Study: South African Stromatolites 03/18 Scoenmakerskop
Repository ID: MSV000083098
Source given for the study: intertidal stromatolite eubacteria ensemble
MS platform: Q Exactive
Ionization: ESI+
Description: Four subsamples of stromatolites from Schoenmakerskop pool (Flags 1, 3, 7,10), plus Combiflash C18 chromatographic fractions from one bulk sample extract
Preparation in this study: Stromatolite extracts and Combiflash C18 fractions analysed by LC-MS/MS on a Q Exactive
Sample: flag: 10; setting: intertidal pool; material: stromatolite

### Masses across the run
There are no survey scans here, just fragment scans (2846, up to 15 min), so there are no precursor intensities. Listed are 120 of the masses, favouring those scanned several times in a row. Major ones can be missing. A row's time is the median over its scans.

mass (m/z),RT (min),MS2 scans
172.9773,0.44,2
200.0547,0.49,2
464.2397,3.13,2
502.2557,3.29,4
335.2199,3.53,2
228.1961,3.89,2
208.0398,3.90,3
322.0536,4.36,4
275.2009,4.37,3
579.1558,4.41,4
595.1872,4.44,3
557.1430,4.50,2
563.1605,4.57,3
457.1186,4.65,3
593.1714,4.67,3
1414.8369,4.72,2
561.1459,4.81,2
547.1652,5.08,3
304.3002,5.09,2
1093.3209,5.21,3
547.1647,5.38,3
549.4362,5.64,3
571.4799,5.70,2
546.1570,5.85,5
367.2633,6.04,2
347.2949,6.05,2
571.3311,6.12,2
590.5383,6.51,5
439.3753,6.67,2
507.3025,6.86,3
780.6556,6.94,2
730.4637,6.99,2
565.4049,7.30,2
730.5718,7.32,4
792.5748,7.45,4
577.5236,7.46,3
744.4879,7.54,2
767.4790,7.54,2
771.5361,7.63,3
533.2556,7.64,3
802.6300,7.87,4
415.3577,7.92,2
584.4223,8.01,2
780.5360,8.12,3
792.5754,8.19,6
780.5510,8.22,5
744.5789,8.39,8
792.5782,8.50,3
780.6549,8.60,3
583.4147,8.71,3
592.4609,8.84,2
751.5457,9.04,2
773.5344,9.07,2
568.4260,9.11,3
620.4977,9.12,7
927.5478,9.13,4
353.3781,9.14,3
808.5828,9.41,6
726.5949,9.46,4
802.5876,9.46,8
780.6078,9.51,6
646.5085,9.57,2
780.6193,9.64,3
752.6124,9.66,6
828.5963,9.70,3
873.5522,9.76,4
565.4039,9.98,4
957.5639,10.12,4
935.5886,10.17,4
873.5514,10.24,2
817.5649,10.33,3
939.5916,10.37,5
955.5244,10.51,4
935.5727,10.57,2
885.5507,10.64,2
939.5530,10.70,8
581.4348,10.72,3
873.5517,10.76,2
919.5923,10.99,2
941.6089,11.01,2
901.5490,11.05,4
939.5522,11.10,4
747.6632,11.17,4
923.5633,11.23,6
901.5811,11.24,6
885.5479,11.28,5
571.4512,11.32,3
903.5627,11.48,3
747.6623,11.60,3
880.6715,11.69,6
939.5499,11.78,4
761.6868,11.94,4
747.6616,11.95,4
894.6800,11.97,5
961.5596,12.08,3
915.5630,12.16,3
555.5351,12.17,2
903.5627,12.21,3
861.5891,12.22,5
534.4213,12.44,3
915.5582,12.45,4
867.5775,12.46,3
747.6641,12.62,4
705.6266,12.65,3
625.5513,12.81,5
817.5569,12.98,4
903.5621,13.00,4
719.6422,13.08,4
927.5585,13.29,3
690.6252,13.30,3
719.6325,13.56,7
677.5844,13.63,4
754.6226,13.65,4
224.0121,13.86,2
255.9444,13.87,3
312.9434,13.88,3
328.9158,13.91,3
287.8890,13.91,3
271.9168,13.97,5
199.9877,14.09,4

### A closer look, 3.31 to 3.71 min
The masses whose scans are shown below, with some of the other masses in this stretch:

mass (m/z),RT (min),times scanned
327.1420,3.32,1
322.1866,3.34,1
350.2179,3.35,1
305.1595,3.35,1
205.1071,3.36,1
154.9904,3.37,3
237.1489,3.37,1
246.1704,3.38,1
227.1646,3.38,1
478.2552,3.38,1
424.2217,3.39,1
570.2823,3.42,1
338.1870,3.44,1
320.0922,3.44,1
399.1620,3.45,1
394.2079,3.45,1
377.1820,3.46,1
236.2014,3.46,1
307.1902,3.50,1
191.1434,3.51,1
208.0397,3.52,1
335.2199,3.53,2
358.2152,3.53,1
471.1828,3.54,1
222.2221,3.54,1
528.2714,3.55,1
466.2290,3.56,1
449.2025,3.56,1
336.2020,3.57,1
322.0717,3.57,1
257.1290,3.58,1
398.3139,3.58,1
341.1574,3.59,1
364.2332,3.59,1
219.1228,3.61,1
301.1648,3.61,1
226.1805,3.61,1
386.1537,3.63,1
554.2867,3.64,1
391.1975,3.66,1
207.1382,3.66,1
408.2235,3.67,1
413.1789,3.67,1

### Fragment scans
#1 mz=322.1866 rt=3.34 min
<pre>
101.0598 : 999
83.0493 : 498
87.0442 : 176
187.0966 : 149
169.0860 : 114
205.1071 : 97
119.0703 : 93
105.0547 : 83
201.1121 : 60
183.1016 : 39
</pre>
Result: C14H28NO7+; most likely C14H24O7 as [M+NH4]+. No structure assigned.
Fragment ions: 83.0493 C5H7O+; 87.0442 C4H7O2+; 101.0598 C5H9O2+; 105.0547 C4H9O3+; 119.0703 C5H11O3+; 169.0860 C9H13O3+; 187.0966 C9H15O4+; 201.1121 C10H17O4+; 205.1071 C9H17O5+

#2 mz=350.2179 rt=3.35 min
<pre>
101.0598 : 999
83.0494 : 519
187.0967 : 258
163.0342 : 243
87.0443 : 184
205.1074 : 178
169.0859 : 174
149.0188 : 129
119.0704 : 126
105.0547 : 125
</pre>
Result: C16H32NO7+; most likely C16H28O7 as [M+NH4]+. No structure assigned.
Fragment ions: 83.0494 C5H7O+; 87.0443 C4H7O2+; 101.0598 C5H9O2+; 105.0547 C4H9O3+; 119.0704 C5H11O3+; 169.0859 C9H13O3+; 187.0967 C9H15O4+; 205.1074 C9H17O5+

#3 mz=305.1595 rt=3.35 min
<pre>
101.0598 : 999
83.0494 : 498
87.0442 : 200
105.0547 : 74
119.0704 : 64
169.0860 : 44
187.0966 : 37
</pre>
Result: Elutes with scan 1, and the two masses fit one molecule, C14H24O7, as [M+NH4]+ there and [M+H]+ here. The ion is then C14H25O7+.
Fragment ions: 83.0494 C5H7O+; 87.0442 C4H7O2+; 101.0598 C5H9O2+; 105.0547 C4H9O3+; 119.0704 C5H11O3+; 169.0860 C9H13O3+

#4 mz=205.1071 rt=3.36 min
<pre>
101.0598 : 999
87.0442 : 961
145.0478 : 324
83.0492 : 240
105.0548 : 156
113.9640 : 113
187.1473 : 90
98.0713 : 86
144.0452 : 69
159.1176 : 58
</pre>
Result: C9H17O5+; most likely C9H16O5 as [M+H]+. No structure assigned.
Fragment ions: 83.0492 C5H7O+; 87.0442 C4H7O2+; 101.0598 C5H9O2+; 105.0548 C4H9O3+
Possible structures for C9H16O5 [M+H]+ (probability): 3-(3-hydroxybutanoyloxy)pentanoic acid, CCC(CC(=O)O)OC(=O)CC(C)O: 0.10; other: 0.90

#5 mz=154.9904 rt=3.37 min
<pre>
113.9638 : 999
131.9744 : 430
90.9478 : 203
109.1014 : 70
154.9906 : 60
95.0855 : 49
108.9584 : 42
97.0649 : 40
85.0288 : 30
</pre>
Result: Likely iron adduct ion: FeC4H7N2O+.

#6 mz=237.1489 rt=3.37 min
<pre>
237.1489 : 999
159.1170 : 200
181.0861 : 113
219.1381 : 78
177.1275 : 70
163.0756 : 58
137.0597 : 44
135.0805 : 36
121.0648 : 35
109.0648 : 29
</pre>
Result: C14H21O3+; most likely C14H20O3 as [M+H]+. No structure assigned.
Fragment ions: 109.0648 C7H9O+; 121.0648 C8H9O+; 135.0805 C9H11O+; 137.0597 C8H9O2+; 159.1170 C12H15+ loss of C2H6O3; 163.0756 C10H11O2+ loss of C4H10O; 177.1275 C12H17O+ loss of C2H4O2; 181.0861 C10H13O3+ loss of C4H8; 219.1381 C14H19O2+ loss of H2O; 237.1489 precursor

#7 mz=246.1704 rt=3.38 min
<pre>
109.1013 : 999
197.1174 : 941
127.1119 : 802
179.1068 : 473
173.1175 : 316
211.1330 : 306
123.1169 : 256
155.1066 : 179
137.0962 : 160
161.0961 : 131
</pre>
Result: Ion formula C12H24NO4+; adduct and structure open. Class: Keto acids and derivatives.
Fragment ions: 109.1013 C8H13+; 123.1169 C9H15+; 127.1119 C8H15O+; 137.0962 C9H13O+; 155.1066 C9H15O2+ loss of C3H9NO2; 161.0961 C11H13O+; 173.1175 C9H17O3+ loss of C3H7NO; 179.1068 C11H15O2+; 197.1174 C11H17O3+; 211.1330 C12H19O3+ loss of H2O + NH3

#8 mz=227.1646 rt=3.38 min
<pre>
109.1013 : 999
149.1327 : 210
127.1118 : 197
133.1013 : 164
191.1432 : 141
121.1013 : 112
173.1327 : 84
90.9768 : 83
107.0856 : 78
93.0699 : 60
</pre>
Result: Ion formula C13H23O3+; adduct and structure open.
Fragment ions: 93.0699 C7H9+; 107.0856 C8H11+; 109.1013 C8H13+; 121.1013 C9H13+; 127.1118 C8H15O+; 133.1013 C10H13+; 149.1327 C11H17+ loss of C2H6O3; 173.1327 C13H17+ loss of 3 H2O; 191.1432 C13H19O+ loss of 2 H2O

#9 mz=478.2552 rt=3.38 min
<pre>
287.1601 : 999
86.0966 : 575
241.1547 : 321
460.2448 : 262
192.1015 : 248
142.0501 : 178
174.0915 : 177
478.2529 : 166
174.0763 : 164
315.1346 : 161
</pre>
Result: C24H36N3O7+; most likely C24H35N3O7 as [M+H]+. No structure assigned.
Fragment ions: 86.0966 C5H12N+; 142.0501 C6H8NO3+; 174.0763 C7H12NO4+; 174.0915 C11H12NO+; 192.1015 C11H14NO2+; 241.1547 C12H21N2O3+; 287.1601 C13H23N2O5+; 315.1346 C17H19N2O4+; 460.2448 C24H34N3O6+ loss of H2O; 478.2529 precursor

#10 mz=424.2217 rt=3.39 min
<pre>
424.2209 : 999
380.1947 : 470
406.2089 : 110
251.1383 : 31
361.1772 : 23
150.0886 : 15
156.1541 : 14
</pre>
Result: Best ion formula, uncertain: C22H31N3NaO4+.
Fragment ions: 251.1383 C13H19N2O3+; 380.1947 C20H27N3NaO3+ loss of C2H4O; 406.2089 C22H29N3NaO3+ loss of H2O; 424.2209 precursor

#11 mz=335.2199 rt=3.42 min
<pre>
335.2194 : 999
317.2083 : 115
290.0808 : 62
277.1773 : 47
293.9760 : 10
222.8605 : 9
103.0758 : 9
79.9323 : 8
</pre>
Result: Best ion formula, uncertain: C18H32NaO4+.
Fragment ions: 103.0758 C5H11O2+; 277.1773 C15H26NaO3+ loss of C3H6O; 317.2083 C18H30NaO3+ loss of H2O; 335.2194 precursor

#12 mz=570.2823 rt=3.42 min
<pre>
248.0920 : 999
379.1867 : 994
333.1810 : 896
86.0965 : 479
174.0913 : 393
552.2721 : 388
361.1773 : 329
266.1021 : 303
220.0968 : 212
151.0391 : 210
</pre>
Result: C30H40N3O8+; most likely C30H39N3O8 as [M+H]+. No structure assigned. Class: Carboxylic acids and derivatives.
Fragment ions: 86.0965 C5H12N+; 151.0391 C8H7O3+; 174.0913 C11H12NO+; 220.0968 C12H14NO3+; 248.0920 C13H14NO4+; 266.1021 C13H16NO5+; 333.1810 C18H25N2O4+; 361.1773 C19H25N2O5+; 379.1867 C19H27N2O6+; 552.2721 C30H38N3O7+ loss of H2O

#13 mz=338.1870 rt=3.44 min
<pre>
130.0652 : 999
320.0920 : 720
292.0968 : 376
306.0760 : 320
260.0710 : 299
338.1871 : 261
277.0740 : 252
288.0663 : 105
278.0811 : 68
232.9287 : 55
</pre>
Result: Best ion formula, uncertain: C20H24N3O2+. Some main peaks are unassigned, so the spectrum may be mixed.

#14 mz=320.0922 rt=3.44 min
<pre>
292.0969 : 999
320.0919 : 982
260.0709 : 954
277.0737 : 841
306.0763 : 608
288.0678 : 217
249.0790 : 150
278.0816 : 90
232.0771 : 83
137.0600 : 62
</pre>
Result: Ion formula C19H14NO4+; adduct and structure open.
Fragment ions: 249.0790 C16H11NO2+•; 260.0709 C17H10NO2+ loss of C2H4O2; 277.0737 C17H11NO3+•; 278.0816 C17H12NO3+ loss of C2H2O; 292.0969 C18H14NO3+ loss of CO; 306.0763 C18H12NO4+ loss of CH2; 320.0919 precursor

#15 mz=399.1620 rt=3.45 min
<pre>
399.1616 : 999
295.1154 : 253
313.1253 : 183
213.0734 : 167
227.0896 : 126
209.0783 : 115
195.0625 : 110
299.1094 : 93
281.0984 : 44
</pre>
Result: C17H28NaO9+; most likely C17H28O9 as [M+Na]+. No structure assigned.
Fragment ions: 195.0625 C8H12NaO4+; 209.0783 C9H14NaO4+; 213.0734 C8H14NaO5+; 227.0896 C9H16NaO5+; 295.1154 C13H20NaO6+; 299.1094 C12H20NaO7+; 313.1253 C13H22NaO7+ loss of C4H6O2; 399.1616 precursor
Possible structures for C17H28O9 [M+Na]+ (probability): COC(=O)CC(C)OC(=O)CC(C)OC(=O)CC(C)OC(=O)CC(C)O (in silico): 0.20; other: 0.80

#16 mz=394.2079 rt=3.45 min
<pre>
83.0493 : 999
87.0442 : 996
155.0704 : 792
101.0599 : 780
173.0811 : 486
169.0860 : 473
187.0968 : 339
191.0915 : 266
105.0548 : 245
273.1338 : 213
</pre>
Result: Appears at about the same time as scan 15, and the two masses fit one molecule, C17H28O9, as [M+Na]+ there and [M+NH4]+ here. So this ion is probably C17H32NO9+.
Fragment ions: 83.0493 C5H7O+; 87.0442 C4H7O2+; 101.0599 C5H9O2+; 105.0548 C4H9O3+; 155.0704 C8H11O3+; 169.0860 C9H13O3+; 173.0811 C8H13O4+; 187.0968 C9H15O4+; 191.0915 C8H15O5+; 273.1338 C13H21O6+
Possible structures for C17H28O9 [M+NH4]+ (probability): CCC(O)CC(=O)OC(C)CC(=O)OC(C)CC(=O)OC(C)CC(=O)O (in silico): 0.09; COC(=O)CC(C)OC(=O)CC(C)OC(=O)CC(C)OC(=O)CC(C)O (in silico): 0.03; other: 0.88

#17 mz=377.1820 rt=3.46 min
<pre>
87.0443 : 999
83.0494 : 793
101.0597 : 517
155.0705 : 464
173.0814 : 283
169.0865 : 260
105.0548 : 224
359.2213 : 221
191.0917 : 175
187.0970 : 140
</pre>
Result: C17H29O9+; most likely C17H28O9 as [M+H]+. No structure assigned. This scan alone may not settle the call.
Fragment ions: 83.0494 C5H7O+; 87.0443 C4H7O2+; 101.0597 C5H9O2+; 105.0548 C4H9O3+; 155.0705 C8H11O3+; 169.0865 C9H13O3+; 173.0814 C8H13O4+; 187.0970 C9H15O4+; 191.0917 C8H15O5+

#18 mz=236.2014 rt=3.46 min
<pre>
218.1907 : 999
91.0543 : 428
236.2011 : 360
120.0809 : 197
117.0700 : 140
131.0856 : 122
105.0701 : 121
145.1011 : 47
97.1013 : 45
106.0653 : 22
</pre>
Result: C15H26NO+; most likely C15H25NO as [M+H]+. No structure assigned. Class: Benzene and substituted derivatives.
Fragment ions: 91.0543 C7H7+; 97.1013 C7H13+; 105.0701 C8H9+; 117.0700 C9H9+; 120.0809 C8H10N+; 218.1907 C15H24N+ loss of H2O; 236.2011 precursor
Possible structures for C15H25NO [M+H]+ (probability): 2-amino-1-phenylnonan-3-ol, CCCCCCC(O)C(N)Cc1ccccc1: 0.14; 2-amino-7-methyl-1-phenyloctan-3-ol, CC(C)CCCC(O)C(N)Cc1ccccc1: 0.04; other: 0.82

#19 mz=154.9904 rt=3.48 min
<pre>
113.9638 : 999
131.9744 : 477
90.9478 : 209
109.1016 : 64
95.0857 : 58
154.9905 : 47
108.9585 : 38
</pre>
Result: Likely iron adduct ion: FeC4H7N2O+.

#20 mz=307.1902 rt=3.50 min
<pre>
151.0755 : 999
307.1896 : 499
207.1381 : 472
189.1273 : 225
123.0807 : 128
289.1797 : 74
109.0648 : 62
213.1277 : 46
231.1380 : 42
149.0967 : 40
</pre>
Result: Ion formula C18H27O4+; adduct and structure open.
Fragment ions: 109.0648 C7H9O+; 123.0807 C8H11O+; 149.0967 C10H13O+; 151.0755 C9H11O2+; 189.1273 C13H17O+; 207.1381 C13H19O2+; 213.1277 C15H17O+; 231.1380 C15H19O2+ loss of C3H8O2; 289.1797 C18H25O3+ loss of H2O; 307.1896 precursor

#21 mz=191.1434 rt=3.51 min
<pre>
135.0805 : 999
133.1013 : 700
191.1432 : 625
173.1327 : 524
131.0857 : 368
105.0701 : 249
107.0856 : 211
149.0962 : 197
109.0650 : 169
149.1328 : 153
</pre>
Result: Ion formula C13H19O+; adduct and structure open.
Fragment ions: 105.0701 C8H9+ loss of C5H10O; 107.0856 C8H11+ loss of C5H8O; 109.0650 C7H9O+ loss of C6H10; 131.0857 C10H11+ loss of C3H8O; 133.1013 C10H13+ loss of C3H6O; 135.0805 C9H11O+ loss of C4H8; 149.0962 C10H13O+ loss of C3H6; 149.1328 C11H17+ loss of C2H2O; 173.1327 C13H17+ loss of H2O; 191.1432 precursor
Possible structures (probability): 4-(2,6,6-trimethylcyclohex-2-en-1-ylidene)but-3-en-2-one, CC(=O)C=C=C1C(C)=CCCC1(C)C as [M+H]+: 0.13; hydroxy-beta-ionone, CC(=O)C=CC1=C(C)CC(O)CC1(C)C as [M+H-H2O]+: 0.06; other: 0.81

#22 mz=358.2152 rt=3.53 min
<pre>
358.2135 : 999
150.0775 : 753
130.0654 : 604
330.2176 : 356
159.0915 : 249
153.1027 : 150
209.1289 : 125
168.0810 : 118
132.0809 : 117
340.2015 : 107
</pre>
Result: Low-mass fragments fit 153.1027 C8H13N2O+, 150.0775 C6H8N5+, 132.0809 C9H10N+, 130.0654 C9H8N+. Commonly read as 130.0654 (indole methylene), though other structures fit.

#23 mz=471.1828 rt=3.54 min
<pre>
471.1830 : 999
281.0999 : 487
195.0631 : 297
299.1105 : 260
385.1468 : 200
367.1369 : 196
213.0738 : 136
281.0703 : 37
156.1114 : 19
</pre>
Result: C20H32NaO11+; most likely C20H32O11 as [M+Na]+. No structure assigned.
Fragment ions: 195.0631 C8H12NaO4+; 213.0738 C8H14NaO5+; 281.0999 C12H18NaO6+; 299.1105 C12H20NaO7+; 367.1369 C16H24NaO8+; 385.1468 C16H26NaO9+ loss of C4H6O2; 471.1830 precursor
Possible structures for C20H32O11 [M+Na]+ (probability): CC(O)CC(=O)OC(C)CC(=O)OC(C)CC(=O)OC(C)CC(=O)OC(C)CC(=O)O: 0.57; other: 0.43

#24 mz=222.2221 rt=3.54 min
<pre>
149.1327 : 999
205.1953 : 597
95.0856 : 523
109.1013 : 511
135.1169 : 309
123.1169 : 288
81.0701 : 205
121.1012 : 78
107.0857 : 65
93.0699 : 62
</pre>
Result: Ion formula C15H28N+; adduct and structure open.
Fragment ions: 81.0701 C6H9+; 93.0699 C7H9+; 95.0856 C7H11+; 107.0857 C8H11+; 109.1013 C8H13+; 121.1012 C9H13+; 123.1169 C9H15+ loss of C6H13N; 135.1169 C10H15+ loss of C5H13N; 149.1327 C11H17+ loss of C4H11N; 205.1953 C15H25+ loss of NH3

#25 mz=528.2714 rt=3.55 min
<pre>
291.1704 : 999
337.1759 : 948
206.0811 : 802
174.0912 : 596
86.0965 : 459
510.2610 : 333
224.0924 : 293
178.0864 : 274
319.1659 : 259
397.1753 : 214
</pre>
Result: C28H38N3O7+; most likely C28H37N3O7 as [M+H]+. No structure assigned.
Fragment ions: 86.0965 C5H12N+; 174.0912 C11H12NO+; 178.0864 C10H12NO2+; 206.0811 C11H12NO3+; 224.0924 C11H14NO4+; 291.1704 C16H23N2O3+; 319.1659 C17H23N2O4+; 337.1759 C17H25N2O5+; 397.1753 C22H25N2O5+; 510.2610 C28H36N3O6+ loss of H2O

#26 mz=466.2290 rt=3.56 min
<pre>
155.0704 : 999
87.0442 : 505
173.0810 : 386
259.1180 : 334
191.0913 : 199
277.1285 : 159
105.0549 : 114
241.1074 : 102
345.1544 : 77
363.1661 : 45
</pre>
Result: Comes out with scan 23, and the two masses fit one molecule, C20H32O11, as [M+Na]+ there and [M+NH4]+ here. Tentatively CC(O)CC(=O)OC(C)CC(=O)OC(C)CC(=O)OC(C)CC(=O)OC(C)CC(=O)O or a related isomer (C20H32O11, [M+NH4]+).
Fragment ions: 87.0442 C4H7O2+; 105.0549 C4H9O3+; 155.0704 C8H11O3+; 173.0810 C8H13O4+; 191.0913 C8H15O5+; 241.1074 C12H17O5+; 259.1180 C12H19O6+; 277.1285 C12H21O7+; 345.1544 C16H25O8+; 363.1661 C16H27O9+
Possible structures for C20H32O11 [M+NH4]+ (probability): CC(O)CC(=O)OC(C)CC(=O)OC(C)CC(=O)OC(C)CC(=O)OC(C)CC(=O)O: 0.46; other: 0.54

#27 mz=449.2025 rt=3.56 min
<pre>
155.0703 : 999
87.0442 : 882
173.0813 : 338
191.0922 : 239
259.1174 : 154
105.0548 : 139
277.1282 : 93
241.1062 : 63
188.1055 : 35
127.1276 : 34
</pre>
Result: Comes out with scan 26, and the two masses fit one molecule, C20H32O11, as [M+NH4]+ there and [M+H]+ here. That would make the ion C20H33O11+.
Fragment ions: 87.0442 C4H7O2+; 105.0548 C4H9O3+; 155.0703 C8H11O3+; 173.0813 C8H13O4+; 191.0922 C8H15O5+; 241.1062 C12H17O5+; 259.1174 C12H19O6+; 277.1282 C12H21O7+

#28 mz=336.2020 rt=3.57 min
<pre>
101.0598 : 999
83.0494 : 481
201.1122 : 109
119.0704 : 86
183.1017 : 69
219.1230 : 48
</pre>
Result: Ion formula C15H30NO7+; adduct and structure open.
Fragment ions: 83.0494 C5H7O+; 101.0598 C5H9O2+; 119.0704 C5H11O3+; 183.1017 C10H15O3+; 201.1122 C10H17O4+; 219.1230 C10H19O5+

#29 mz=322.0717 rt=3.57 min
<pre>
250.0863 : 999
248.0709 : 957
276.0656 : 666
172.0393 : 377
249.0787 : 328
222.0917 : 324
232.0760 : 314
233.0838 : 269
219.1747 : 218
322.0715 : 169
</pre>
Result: C18H12NO5+; most likely C18H11NO5 as [M+H]+. No structure assigned.
Fragment ions: 172.0393 C10H6NO2+; 222.0917 C15H12NO+ loss of C3O4; 232.0760 C16H10NO+ loss of C2H2O4; 233.0838 C16H11NO+•; 248.0709 C16H10NO2+ loss of C2H2O3; 249.0787 C16H11NO2+•; 250.0863 C16H12NO2+ loss of C2O3; 276.0656 C17H10NO3+ loss of CH2O2; 322.0715 precursor

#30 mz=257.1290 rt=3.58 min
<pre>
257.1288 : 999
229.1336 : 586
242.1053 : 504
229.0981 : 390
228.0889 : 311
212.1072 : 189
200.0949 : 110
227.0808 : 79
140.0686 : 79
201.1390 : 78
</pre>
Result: Ion formula C15H17N2O2+; adduct and structure open.
Fragment ions: 200.0949 C12H12N2O+•; 201.1390 C13H17N2+ loss of C2O2; 212.1072 C14H14NO+ loss of CH3NO; 227.0808 C13H11N2O2+ loss of C2H6; 228.0889 C13H12N2O2+•; 229.0981 C13H13N2O2+ loss of C2H4; 229.1336 C14H17N2O+ loss of CO; 242.1053 C14H14N2O2+•; 257.1288 precursor

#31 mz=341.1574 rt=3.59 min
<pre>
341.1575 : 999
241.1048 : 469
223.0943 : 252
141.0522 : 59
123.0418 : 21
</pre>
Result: C15H26NaO7+; most likely C15H26O7 as [M+Na]+. No structure assigned.
Fragment ions: 123.0418 C5H8NaO2+; 141.0522 C5H10NaO3+; 223.0943 C10H16NaO4+; 241.1048 C10H18NaO5+; 341.1575 precursor

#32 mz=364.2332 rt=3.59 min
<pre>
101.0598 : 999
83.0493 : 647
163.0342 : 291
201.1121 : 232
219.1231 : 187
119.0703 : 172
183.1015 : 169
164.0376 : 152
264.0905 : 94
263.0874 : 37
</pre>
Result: Best ion formula, uncertain: C17H34NO7+.
Fragment ions: 83.0493 C5H7O+; 101.0598 C5H9O2+; 119.0703 C5H11O3+; 183.1015 C10H15O3+; 201.1121 C10H17O4+; 219.1231 C10H19O5+

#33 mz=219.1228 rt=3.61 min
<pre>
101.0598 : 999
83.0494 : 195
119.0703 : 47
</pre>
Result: C10H19O5+; most likely C10H18O5 as [M+H]+. No structure assigned.
Fragment ions: 83.0494 C5H7O+; 101.0598 C5H9O2+; 119.0703 C5H11O3+
Possible structures for C10H18O5 [M+H]+ (probability): 5-(5-hydroxypentanoyloxy)pentanoic acid, O=C(O)CCCCOC(=O)CCCCO: 0.09; 3-(3-hydroxypentanoyloxy)pentanoic acid, CCC(O)CC(=O)OC(CC)CC(=O)O: 0.05; 4-(4-hydroxypentanoyloxy)pentanoic acid, CC(O)CCC(=O)OC(C)CCC(=O)O: 0.03; other: 0.83

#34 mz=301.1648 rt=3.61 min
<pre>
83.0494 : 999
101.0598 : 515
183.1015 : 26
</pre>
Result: Best ion formula, uncertain: C15H25O6+.
Fragment ions: 83.0494 C5H7O+; 101.0598 C5H9O2+
Possible structures for C15H24O6 [M+H]+ (probability): 4,8,12-triethyl-1,5,9-trioxacyclododecane-2,6,10-trione, CCC1CC(=O)OC(CC)CC(=O)OC(CC)CC(=O)O1: 0.10; 1,7,13-trioxacyclooctadecane-2,8,14-trione, O=C1CCCCOC(=O)CCCCOC(=O)CCCCO1: 0.04; other: 0.86

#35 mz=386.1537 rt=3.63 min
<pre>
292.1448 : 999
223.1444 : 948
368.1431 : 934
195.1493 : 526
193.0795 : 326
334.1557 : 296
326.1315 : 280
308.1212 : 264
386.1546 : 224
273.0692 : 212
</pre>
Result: C20H24N3O3S+; most likely C20H23N3O3S as [M+H]+. No structure assigned.
Fragment ions: 193.0795 C10H13N2S+; 195.1493 C11H19N2O+; 223.1444 C12H19N2O2+; 273.0692 C14H13N2O2S+; 292.1448 C18H18N3O+ loss of C2H6O2S; 308.1212 C18H18N3S+ loss of C2H6O3; 326.1315 C18H20N3OS+ loss of C2H4O2; 334.1557 C20H20N3O2+; 368.1431 C20H22N3O2S+ loss of H2O; 386.1546 precursor

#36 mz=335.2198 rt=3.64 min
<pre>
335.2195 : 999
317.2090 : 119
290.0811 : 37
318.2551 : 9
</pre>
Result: Best ion formula, uncertain: C18H32NaO4+.
Fragment ions: 317.2090 C18H30NaO3+ loss of H2O; 335.2195 precursor

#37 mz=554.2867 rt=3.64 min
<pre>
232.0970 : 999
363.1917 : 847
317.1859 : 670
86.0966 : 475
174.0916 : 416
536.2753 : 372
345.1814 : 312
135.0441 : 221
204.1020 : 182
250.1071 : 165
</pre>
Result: C30H40N3O7+; most likely C30H39N3O7 as [M+H]+. No structure assigned.
Fragment ions: 86.0966 C5H12N+; 135.0441 C8H7O2+; 174.0916 C11H12NO+; 204.1020 C12H14NO2+; 232.0970 C13H14NO3+; 250.1071 C13H16NO4+; 317.1859 C18H25N2O3+; 345.1814 C19H25N2O4+; 363.1917 C19H27N2O5+; 536.2753 C30H38N3O6+ loss of H2O

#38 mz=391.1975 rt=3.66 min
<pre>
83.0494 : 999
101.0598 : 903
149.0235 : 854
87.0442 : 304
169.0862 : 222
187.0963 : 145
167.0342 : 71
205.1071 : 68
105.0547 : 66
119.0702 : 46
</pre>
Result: C18H31O9+; most likely C18H30O9 as [M+H]+. No structure assigned.
Fragment ions: 83.0494 C5H7O+; 87.0442 C4H7O2+; 101.0598 C5H9O2+; 105.0547 C4H9O3+; 119.0702 C5H11O3+; 149.0235 C8H5O3+; 167.0342 C8H7O4+; 169.0862 C9H13O3+; 187.0963 C9H15O4+; 205.1071 C9H17O5+

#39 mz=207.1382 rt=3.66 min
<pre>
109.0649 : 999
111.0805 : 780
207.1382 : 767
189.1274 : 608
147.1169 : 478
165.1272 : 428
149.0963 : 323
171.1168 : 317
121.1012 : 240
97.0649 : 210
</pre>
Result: Ion formula C13H19O2+; adduct and structure open.
Fragment ions: 97.0649 C6H9O+; 109.0649 C7H9O+ loss of C6H10O; 111.0805 C7H11O+ loss of C6H8O; 121.1012 C9H13+ loss of C4H6O2; 147.1169 C11H15+ loss of C2H4O2; 149.0963 C10H13O+ loss of C3H6O; 165.1272 C11H17O+ loss of C2H2O; 171.1168 C13H15+ loss of 2 H2O; 189.1274 C13H17O+ loss of H2O; 207.1382 precursor
Possible structures for C13H18O2 [M+H]+ (probability): 4-Oxo-b-ionone, CC(=O)C=CC1=C(C)C(=O)CCC1(C)C: 0.06; CC1=CCC2(O1)C(C)=CC(=O)CC2(C)C: 0.04; 3,5,5-trimethyl-4-[(E)-3-oxobut-1-enyl]cyclohex-3-en-1-one, CC(=O)C=CC1=C(C)CC(=O)CC1(C)C: 0.04; other: 0.86

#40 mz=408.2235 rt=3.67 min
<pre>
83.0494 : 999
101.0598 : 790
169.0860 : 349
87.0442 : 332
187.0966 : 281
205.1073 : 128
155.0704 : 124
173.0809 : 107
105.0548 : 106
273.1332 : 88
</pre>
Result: Elutes with scan 38, and the two masses fit one molecule, C18H30O9, as [M+H]+ there and [M+NH4]+ here. That would make the ion C18H34NO9+.
Fragment ions: 83.0494 C5H7O+; 87.0442 C4H7O2+; 101.0598 C5H9O2+; 105.0548 C4H9O3+; 155.0704 C8H11O3+; 169.0860 C9H13O3+; 173.0809 C8H13O4+; 187.0966 C9H15O4+; 205.1073 C9H17O5+; 273.1332 C13H21O6+

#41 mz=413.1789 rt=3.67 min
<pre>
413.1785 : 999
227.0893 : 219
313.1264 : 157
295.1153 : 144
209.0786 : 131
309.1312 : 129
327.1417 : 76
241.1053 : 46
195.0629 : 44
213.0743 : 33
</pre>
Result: Appears at about the same time as scan 38, and the two masses fit one molecule, C18H30O9, as [M+H]+ there and [M+Na]+ here. So this ion is probably C18H30NaO9+.
Fragment ions: 195.0629 C8H12NaO4+; 209.0786 C9H14NaO4+; 213.0743 C8H14NaO5+; 227.0893 C9H16NaO5+; 241.1053 C10H18NaO5+; 295.1153 C13H20NaO6+; 309.1312 C14H22NaO6+; 313.1264 C13H22NaO7+; 327.1417 C14H24NaO7+ loss of C4H6O2; 413.1785 precursor

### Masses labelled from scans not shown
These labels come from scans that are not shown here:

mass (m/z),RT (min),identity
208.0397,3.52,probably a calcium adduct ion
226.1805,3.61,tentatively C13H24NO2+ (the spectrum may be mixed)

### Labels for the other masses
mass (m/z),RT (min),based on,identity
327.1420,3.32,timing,probably [M+Na]+ of the molecule that gives 305.1595 (C14H24O7)
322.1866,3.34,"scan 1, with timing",probably [M+NH4]+ of the molecule that gives 305.1595 (C14H24O7)
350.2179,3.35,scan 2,probably C16H28O7 [M+NH4]+
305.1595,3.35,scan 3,probably C14H24O7 [M+H]+
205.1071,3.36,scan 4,probably C9H16O5 [M+H]+
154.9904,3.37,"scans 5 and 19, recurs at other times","probably an iron adduct ion (perhaps background, or a peak's tail)"
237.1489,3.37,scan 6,probably C14H20O3 [M+H]+
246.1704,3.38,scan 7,C12H24NO4+
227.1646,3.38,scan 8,C13H23O3+
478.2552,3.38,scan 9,probably C24H35N3O7 [M+H]+
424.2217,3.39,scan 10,tentatively C22H31N3NaO4+
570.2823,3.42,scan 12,probably C30H39N3O8 [M+H]+
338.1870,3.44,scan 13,tentatively C20H24N3O2+ (the spectrum may be mixed)
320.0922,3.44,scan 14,C19H14NO4+
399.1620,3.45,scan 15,probably C17H28O9 [M+Na]+
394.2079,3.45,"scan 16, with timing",probably [M+NH4]+ of the molecule that gives 377.1820 (C17H28O9)
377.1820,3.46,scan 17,probably C17H28O9 [M+H]+
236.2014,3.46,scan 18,probably C15H25NO [M+H]+
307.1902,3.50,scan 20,C18H27O4+
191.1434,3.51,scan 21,C13H19O+
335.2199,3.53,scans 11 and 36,tentatively C18H32NaO4+
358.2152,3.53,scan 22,unlabelled
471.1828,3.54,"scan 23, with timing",probably [M+Na]+ of the molecule that gives 466.2290 (C20H32O11)
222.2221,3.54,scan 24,C15H28N+
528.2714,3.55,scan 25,probably C28H37N3O7 [M+H]+
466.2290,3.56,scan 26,"tentatively CC(O)CC(=O)OC(C)CC(=O)OC(C)CC(=O)OC(C)CC(=O)OC(C)CC(=O)O or an isomer, C20H32O11 [M+NH4]+"
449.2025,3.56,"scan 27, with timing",probably [M+H]+ of the molecule that gives 466.2290 (C20H32O11)
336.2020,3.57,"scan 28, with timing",probably [M+NH4]+ of the molecule that gives 341.1574 (C15H26O7)
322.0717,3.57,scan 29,probably C18H11NO5 [M+H]+
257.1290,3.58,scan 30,C15H17N2O2+
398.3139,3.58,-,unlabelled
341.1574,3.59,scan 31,probably C15H26O7 [M+Na]+
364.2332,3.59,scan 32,tentatively C17H34NO7+
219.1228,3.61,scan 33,probably C10H18O5 [M+H]+
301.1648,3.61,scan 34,tentatively C15H25O6+
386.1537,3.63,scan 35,probably C20H23N3O3S [M+H]+
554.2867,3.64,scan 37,probably C30H39N3O7 [M+H]+
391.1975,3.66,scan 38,probably C18H30O9 [M+H]+
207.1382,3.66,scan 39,C13H19O2+
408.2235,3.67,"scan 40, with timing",probably [M+NH4]+ of the molecule that gives 391.1975 (C18H30O9)
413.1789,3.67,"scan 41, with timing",probably [M+Na]+ of the molecule that gives 391.1975 (C18H30O9)

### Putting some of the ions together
- At 3.35 min, 3 masses probably come from one molecule, C14H24O7: 305.1595 [M+H]+, 327.1420 [M+Na]+ and 322.1866 [M+NH4]+.
- At 3.46 min, 2 masses probably come from one molecule, C17H28O9: 377.1820 [M+H]+ and 394.2079 [M+NH4]+.
- At 3.56 min, 3 masses probably come from one molecule, tentatively CC(O)CC(=O)OC(C)CC(=O)OC(C)CC(=O)OC(C)CC(=O)OC(C)CC(=O)O or an isomer (C20H32O11): 466.2290 [M+NH4]+, 449.2025 [M+H]+ and 471.1828 [M+Na]+.
- At 3.59 min, 2 masses probably come from one molecule, C15H26O7: 341.1574 [M+Na]+ and 336.2020 [M+NH4]+.
- At 3.66 min, 3 masses probably come from one molecule, C18H30O9: 391.1975 [M+H]+, 413.1789 [M+Na]+ and 408.2235 [M+NH4]+.